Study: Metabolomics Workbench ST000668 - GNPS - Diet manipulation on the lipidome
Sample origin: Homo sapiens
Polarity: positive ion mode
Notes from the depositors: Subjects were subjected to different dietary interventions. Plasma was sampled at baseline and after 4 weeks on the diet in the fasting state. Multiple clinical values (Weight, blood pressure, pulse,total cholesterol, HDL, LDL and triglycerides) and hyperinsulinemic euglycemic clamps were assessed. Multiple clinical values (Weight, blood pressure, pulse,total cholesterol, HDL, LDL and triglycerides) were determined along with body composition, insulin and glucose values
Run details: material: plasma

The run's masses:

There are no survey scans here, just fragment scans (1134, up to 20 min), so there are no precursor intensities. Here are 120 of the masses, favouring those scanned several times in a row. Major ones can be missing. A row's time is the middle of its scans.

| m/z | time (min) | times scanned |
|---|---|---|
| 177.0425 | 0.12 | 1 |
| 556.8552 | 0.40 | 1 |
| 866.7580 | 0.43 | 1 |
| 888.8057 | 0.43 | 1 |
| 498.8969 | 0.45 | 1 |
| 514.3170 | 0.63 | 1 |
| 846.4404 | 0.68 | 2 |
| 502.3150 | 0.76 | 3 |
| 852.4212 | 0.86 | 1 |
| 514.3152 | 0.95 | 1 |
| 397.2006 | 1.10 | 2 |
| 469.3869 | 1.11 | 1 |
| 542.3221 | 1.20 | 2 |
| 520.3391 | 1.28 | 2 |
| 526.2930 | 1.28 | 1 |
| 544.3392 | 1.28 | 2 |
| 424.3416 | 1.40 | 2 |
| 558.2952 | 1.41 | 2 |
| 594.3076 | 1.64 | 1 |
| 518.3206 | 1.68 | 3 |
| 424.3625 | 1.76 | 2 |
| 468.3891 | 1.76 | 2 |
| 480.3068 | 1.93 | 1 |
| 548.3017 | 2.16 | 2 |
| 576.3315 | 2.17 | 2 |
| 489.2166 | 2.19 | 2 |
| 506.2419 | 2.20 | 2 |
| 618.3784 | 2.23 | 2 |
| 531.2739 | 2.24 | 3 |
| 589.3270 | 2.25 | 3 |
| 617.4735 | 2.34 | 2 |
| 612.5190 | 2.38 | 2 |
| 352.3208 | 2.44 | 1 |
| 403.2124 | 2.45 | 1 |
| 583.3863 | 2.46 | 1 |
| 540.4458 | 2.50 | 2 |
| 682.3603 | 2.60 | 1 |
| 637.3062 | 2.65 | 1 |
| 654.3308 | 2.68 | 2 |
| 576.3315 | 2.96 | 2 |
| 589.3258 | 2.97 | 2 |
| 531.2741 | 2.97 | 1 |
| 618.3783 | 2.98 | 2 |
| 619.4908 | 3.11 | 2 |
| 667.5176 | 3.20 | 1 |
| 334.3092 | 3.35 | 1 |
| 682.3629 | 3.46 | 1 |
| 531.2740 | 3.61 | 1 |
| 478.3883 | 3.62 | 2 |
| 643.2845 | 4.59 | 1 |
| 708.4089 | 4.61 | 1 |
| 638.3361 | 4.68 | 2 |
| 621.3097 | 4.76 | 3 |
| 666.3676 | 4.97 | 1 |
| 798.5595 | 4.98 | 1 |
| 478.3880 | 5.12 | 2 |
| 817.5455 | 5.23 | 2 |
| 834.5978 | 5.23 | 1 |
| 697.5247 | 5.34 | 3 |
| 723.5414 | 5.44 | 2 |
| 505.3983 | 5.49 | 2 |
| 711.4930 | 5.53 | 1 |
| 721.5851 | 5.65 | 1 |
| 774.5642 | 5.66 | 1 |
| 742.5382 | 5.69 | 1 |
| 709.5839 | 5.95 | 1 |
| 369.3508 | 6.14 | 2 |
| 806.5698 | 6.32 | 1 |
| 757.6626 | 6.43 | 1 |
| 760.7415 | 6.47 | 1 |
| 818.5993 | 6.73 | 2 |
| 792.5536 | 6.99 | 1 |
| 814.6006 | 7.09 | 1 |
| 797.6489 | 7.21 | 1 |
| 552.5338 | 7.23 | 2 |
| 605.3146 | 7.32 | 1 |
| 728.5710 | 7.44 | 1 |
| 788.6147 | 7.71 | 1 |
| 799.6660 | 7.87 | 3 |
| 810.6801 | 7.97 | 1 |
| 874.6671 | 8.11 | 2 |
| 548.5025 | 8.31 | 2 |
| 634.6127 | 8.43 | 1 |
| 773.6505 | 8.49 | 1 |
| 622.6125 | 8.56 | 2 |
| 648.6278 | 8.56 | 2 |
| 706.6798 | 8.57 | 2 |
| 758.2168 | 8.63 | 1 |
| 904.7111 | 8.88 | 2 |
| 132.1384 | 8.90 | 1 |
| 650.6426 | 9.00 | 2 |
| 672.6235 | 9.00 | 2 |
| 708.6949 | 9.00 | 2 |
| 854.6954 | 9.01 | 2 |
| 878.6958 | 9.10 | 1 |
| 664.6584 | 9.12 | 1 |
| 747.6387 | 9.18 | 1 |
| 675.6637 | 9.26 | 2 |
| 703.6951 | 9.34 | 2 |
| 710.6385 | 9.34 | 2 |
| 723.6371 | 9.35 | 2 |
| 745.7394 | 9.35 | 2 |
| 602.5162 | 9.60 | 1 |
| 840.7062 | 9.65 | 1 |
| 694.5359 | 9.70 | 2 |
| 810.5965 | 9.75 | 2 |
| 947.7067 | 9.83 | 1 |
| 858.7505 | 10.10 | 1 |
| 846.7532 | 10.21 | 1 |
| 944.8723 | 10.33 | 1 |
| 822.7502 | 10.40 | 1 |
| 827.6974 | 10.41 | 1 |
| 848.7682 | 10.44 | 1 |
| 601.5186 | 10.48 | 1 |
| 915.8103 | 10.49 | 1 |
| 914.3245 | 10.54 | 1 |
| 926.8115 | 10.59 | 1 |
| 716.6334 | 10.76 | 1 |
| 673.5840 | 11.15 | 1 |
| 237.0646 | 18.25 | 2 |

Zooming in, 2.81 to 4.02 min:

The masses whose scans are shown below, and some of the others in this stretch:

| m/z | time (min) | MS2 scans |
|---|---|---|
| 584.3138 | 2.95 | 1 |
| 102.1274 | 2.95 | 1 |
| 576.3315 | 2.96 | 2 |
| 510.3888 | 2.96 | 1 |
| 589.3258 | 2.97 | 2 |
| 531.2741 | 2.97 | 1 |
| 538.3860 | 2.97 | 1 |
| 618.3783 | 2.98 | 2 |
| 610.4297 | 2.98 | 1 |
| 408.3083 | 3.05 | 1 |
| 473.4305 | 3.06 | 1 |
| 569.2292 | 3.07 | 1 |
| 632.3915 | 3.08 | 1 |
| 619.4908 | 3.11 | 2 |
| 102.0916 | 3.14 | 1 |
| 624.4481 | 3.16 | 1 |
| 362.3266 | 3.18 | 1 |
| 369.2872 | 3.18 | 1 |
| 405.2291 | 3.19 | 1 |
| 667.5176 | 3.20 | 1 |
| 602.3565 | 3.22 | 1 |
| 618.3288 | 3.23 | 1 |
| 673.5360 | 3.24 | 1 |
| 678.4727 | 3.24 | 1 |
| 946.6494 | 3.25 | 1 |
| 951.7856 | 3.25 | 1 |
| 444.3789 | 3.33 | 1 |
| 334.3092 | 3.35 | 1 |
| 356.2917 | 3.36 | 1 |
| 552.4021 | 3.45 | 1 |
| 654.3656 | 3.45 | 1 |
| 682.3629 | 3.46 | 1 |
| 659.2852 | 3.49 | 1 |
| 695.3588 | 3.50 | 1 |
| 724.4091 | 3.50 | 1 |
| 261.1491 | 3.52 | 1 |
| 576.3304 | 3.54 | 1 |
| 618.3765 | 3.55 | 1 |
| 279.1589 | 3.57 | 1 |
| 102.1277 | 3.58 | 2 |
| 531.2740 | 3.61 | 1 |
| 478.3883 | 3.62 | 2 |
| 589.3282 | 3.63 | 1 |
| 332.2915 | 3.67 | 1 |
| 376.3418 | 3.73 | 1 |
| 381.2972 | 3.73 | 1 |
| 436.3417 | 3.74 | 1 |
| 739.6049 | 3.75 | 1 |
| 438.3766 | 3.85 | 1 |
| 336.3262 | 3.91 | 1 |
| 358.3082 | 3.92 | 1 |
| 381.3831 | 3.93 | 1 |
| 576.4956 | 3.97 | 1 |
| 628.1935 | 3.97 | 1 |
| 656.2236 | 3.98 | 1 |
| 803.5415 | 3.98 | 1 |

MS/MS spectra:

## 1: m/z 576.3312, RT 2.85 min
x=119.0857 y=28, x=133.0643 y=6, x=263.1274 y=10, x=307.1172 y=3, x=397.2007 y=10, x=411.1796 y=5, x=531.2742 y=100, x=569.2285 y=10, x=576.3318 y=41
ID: Losses from the precursor: C2H7N to 531.2742. Fragments with one fitting formula: 119.0857 C9H11+. Tentative formulas, best first: C35H46NO6+, score 0.22.

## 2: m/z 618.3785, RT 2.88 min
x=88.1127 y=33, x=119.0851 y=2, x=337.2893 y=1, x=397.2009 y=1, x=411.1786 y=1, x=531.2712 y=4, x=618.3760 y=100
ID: Fragments with one fitting formula: 88.1127 C5H14N+. Tentative formulas, best first: C38H52NO6+, score 0.49.

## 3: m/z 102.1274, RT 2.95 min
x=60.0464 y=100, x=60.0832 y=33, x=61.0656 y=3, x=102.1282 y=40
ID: Tentative composition C6H16N+. Much of the strong signal is not assigned to this ion.

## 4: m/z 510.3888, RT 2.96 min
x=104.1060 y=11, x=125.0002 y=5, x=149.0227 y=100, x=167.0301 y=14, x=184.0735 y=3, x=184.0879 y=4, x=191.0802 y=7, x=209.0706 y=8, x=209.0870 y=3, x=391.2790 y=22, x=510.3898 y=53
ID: Composition C26H57NO6P+; not identified further. This scan alone may not settle the call.

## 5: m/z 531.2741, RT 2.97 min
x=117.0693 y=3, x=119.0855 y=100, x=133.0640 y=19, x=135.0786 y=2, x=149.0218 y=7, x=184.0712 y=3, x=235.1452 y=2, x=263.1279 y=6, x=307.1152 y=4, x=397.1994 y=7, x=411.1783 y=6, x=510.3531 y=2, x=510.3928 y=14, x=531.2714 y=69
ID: Tentative composition C33H39O6+. Another ion of the same compound would help confirm this. (p = 0.86).
Peak assignments: 119.0855 C9H11+ | 133.0640 C9H9O+ | 263.1279 C15H19O4+ | 397.1994 C24H29O5+ | 411.1783 C24H27O6+ | 531.2714 precursor

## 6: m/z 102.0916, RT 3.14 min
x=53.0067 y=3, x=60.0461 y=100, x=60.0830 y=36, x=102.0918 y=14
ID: Tentative composition C5H12NO+. Much of the strong signal is not assigned to this ion.

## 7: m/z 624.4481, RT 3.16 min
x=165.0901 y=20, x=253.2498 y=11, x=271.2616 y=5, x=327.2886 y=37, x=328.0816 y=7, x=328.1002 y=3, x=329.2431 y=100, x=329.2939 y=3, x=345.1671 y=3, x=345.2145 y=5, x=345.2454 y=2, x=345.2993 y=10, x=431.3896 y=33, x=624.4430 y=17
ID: Tentative composition C35H62NO8+. This scan alone may not settle the call. Much of the strong signal is not assigned to this ion.

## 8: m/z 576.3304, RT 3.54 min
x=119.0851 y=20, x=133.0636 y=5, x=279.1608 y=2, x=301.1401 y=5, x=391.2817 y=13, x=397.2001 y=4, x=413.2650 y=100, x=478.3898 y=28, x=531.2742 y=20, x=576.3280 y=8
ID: Losses from the precursor: C2H7N to 531.2742. Fragments with one fitting formula: 119.0851 C9H11+.

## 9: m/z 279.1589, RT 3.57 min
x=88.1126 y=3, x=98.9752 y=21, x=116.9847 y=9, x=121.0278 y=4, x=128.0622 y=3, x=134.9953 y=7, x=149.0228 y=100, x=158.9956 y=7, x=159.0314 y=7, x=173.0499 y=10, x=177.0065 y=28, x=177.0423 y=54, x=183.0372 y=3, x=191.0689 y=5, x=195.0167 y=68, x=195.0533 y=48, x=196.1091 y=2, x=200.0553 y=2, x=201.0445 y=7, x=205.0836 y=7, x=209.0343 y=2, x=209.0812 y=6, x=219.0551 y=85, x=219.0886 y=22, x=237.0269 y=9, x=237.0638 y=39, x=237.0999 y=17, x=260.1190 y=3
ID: Ion C16H23O4+, likely [M+H]+ of C16H22O4; structure open. Much of the strong signal is not assigned to this ion.

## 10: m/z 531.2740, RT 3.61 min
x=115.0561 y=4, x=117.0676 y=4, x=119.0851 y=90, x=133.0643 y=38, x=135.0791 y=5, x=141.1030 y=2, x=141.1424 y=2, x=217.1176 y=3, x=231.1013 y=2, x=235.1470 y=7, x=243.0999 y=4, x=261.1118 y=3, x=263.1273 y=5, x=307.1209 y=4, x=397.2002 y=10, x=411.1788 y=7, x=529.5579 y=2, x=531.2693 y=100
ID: Fragments with one fitting formula: 119.0851 C9H11+. Tentative formulas, best first: C28H44NaO6S+, score 0.15.

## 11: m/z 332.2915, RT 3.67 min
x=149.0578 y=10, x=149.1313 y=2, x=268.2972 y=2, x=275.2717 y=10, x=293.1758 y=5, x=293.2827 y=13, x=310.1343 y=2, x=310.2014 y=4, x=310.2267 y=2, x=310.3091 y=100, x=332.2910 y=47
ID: Tentative composition C20H39NNaO+. Much of the strong signal is not assigned to this ion.

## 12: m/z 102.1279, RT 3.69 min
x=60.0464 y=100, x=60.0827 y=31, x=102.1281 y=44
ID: Tentative composition C6H16N+. Much of the strong signal is not assigned to this ion.

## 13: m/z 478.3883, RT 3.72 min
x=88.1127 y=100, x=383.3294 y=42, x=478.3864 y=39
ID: Tentative composition C29H52NO4+. (p = 0.75). Likely class: Steroids and steroid derivatives. This scan alone may not settle the call.
Peak assignments: 88.1127 C5H14N+ | 383.3294 C27H43O+ | 478.3864 precursor

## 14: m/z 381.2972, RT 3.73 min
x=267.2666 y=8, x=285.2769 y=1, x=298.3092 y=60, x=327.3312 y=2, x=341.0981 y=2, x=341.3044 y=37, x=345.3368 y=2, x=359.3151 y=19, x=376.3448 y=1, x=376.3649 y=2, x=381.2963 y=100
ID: Composition C21H42NaO4+; not identified further. Another ion of the same compound would help confirm this.

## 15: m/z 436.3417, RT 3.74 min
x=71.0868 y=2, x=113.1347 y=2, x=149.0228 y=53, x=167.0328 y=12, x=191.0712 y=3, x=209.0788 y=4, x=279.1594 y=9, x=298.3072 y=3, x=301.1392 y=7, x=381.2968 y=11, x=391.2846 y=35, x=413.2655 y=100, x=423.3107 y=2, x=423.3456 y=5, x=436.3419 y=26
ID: Ion C26H46NO4+, likely [M+NH4]+ of C26H42O4; structure open. (p = 0.87). Likely class: Benzene and substituted derivatives. This scan alone may not settle the call.
Peak assignments: 149.0228 C8H5O3+ | 167.0328 C8H7O4+ | 279.1594 C16H23O4+ | 381.2968 C23H41O4+ loss of C3H5N | 391.2846 C24H39O4+ loss of C2H7N | 436.3419 precursor

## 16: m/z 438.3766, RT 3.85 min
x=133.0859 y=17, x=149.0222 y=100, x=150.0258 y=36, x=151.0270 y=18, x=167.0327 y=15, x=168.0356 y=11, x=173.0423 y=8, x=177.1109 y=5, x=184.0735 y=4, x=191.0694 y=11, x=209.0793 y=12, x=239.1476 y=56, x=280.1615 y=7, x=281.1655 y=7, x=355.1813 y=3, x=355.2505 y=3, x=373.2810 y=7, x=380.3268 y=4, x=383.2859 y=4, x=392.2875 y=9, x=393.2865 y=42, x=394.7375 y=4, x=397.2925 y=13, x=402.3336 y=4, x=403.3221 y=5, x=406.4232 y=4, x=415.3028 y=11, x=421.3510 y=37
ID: Losses from the precursor: NH3 to 421.3510. Fragments with one fitting formula: 133.0859 C6H13O3+.

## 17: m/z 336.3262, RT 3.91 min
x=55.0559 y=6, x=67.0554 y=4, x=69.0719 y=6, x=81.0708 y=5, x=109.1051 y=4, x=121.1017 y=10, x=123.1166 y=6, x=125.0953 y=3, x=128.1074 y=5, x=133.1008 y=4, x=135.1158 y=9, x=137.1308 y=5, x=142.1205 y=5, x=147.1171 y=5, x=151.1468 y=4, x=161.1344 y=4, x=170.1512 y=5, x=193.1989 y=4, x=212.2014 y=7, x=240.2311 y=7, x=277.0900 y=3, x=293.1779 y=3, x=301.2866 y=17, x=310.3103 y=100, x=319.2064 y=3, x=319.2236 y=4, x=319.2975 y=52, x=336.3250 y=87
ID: Composition C22H42NO+; not identified further. This scan alone may not settle the call. (p = 0.91).
Peak assignments: 121.1017 C9H13+ | 123.1166 C9H15+ | 128.1074 C7H14NO+ | 135.1158 C10H15+ | 147.1171 C11H15+ | 212.2014 C13H26NO+ | 240.2311 C15H30NO+ loss of C7H12 | 301.2866 C22H37+ loss of H2O + NH3 | 310.3103 C20H40NO+ loss of C2H2 | 319.2975 C22H39O+ loss of NH3 | 336.3250 precursor

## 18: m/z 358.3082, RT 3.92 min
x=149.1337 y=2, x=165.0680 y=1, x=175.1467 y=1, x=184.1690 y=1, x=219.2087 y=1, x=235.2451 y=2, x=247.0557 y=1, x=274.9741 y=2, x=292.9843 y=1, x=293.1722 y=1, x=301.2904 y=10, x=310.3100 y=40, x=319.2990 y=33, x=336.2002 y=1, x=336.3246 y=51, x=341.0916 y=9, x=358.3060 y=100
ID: Tentative composition C22H41NNaO+. Another ion of the same compound would help confirm this. (p = 0.90).
Peak assignments: 310.3100 C20H40NO+ loss of C2HNa | 319.2990 C22H39O+ loss of H2NNa | 358.3060 precursor

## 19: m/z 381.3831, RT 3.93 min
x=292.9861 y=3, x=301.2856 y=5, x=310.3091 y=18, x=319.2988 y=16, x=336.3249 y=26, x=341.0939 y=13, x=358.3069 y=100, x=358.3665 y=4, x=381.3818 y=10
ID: Composition C24H49N2O+; not identified further. This scan alone may not settle the call. Much of the strong signal is not assigned to this ion.

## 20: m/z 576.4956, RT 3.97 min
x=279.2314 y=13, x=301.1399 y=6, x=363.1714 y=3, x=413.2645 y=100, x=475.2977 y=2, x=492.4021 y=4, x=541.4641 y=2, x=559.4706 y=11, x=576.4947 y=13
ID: Tentative composition C36H66NO4+. Much of the strong signal is not assigned to this ion.

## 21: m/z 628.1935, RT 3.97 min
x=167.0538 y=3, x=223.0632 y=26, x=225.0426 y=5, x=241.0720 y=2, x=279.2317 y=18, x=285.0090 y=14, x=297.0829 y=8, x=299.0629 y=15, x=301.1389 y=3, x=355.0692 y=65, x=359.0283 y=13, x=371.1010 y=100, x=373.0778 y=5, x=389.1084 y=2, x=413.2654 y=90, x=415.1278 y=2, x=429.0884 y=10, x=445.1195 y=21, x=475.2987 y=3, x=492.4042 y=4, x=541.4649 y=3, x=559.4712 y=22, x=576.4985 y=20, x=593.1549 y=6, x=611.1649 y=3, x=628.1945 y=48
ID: Reads as siloxane background ion. This scan alone may not settle the call. (p = 0.93)

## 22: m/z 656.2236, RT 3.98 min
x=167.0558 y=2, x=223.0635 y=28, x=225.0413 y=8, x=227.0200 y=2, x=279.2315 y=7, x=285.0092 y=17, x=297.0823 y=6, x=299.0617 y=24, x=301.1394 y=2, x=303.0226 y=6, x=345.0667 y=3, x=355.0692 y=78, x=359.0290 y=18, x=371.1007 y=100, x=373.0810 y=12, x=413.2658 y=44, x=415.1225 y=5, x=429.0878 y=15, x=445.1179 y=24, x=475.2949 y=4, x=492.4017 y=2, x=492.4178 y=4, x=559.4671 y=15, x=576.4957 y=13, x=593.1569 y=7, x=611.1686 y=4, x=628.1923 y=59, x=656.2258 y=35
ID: Reads as siloxane background ion. (p = 0.95)

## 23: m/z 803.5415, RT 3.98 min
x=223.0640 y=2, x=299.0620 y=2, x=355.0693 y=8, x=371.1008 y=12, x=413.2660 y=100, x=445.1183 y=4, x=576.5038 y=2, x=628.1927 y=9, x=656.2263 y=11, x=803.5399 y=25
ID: Tentative composition C48H76NaO8+. (p = 0.80) Likely class: Steroids and steroid derivatives.

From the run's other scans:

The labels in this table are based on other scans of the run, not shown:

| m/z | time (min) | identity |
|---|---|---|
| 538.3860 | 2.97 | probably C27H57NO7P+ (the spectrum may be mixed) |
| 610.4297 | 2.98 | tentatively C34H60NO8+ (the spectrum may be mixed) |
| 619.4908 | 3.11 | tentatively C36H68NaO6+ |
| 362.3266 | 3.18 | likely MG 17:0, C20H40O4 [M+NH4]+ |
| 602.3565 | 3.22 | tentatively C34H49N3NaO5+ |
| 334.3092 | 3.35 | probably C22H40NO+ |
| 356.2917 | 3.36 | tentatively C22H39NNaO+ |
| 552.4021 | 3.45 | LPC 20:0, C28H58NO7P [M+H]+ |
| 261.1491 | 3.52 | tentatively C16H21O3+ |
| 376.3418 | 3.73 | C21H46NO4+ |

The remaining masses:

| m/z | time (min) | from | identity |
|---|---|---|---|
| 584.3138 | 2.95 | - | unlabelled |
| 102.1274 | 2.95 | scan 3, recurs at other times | tentatively C6H16N+ (the spectrum may be mixed) (perhaps background, or a peak's tail) |
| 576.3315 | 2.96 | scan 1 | unlabelled |
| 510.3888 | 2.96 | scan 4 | probably C26H57NO6P+ |
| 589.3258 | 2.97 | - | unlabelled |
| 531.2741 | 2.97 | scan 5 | tentatively C33H39O6+ |
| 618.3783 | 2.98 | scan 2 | unlabelled |
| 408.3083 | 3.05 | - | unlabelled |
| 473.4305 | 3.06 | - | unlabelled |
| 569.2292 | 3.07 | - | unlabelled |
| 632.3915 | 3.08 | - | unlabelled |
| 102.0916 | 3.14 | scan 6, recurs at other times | tentatively C5H12NO+ (the spectrum may be mixed) (perhaps background, or a peak's tail) |
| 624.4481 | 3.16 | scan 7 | tentatively C35H62NO8+ (the spectrum may be mixed) |
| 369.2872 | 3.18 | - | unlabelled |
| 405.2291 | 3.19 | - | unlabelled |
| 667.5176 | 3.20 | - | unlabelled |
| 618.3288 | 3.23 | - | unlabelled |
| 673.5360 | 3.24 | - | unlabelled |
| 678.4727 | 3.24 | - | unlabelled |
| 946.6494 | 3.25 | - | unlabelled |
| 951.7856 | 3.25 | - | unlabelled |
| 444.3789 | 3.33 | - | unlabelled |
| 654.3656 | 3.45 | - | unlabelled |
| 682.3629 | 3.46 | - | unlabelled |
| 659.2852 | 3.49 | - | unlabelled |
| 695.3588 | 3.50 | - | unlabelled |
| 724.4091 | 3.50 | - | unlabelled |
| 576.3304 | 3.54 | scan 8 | unlabelled |
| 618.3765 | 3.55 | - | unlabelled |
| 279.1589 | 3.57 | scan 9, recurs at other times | probably C16H22O4 [M+H]+ (the spectrum may be mixed) (perhaps background, or a peak's tail) |
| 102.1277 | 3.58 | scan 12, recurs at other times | tentatively C6H16N+ (the spectrum may be mixed) (perhaps background, or a peak's tail) |
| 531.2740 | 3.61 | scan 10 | unlabelled |
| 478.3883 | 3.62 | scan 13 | tentatively C29H52NO4+ |
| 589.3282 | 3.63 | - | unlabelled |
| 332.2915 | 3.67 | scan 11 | tentatively C20H39NNaO+ (the spectrum may be mixed) |
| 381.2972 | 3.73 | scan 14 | probably C21H42NaO4+ |
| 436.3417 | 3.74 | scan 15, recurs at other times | probably C26H42O4 [M+NH4]+ (perhaps background, or a peak's tail) |
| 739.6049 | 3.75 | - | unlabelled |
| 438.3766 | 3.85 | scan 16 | unlabelled |
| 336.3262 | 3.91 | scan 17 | probably C22H42NO+ |
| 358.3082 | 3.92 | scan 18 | tentatively C22H41NNaO+ |
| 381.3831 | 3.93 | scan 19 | probably C24H49N2O+ (the spectrum may be mixed) |
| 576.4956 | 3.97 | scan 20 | tentatively C36H66NO4+ (the spectrum may be mixed) |
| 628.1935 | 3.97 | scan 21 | probably a siloxane background ion |
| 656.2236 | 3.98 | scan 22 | probably a siloxane background ion |
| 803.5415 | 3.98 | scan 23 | tentatively C48H76NaO8+ |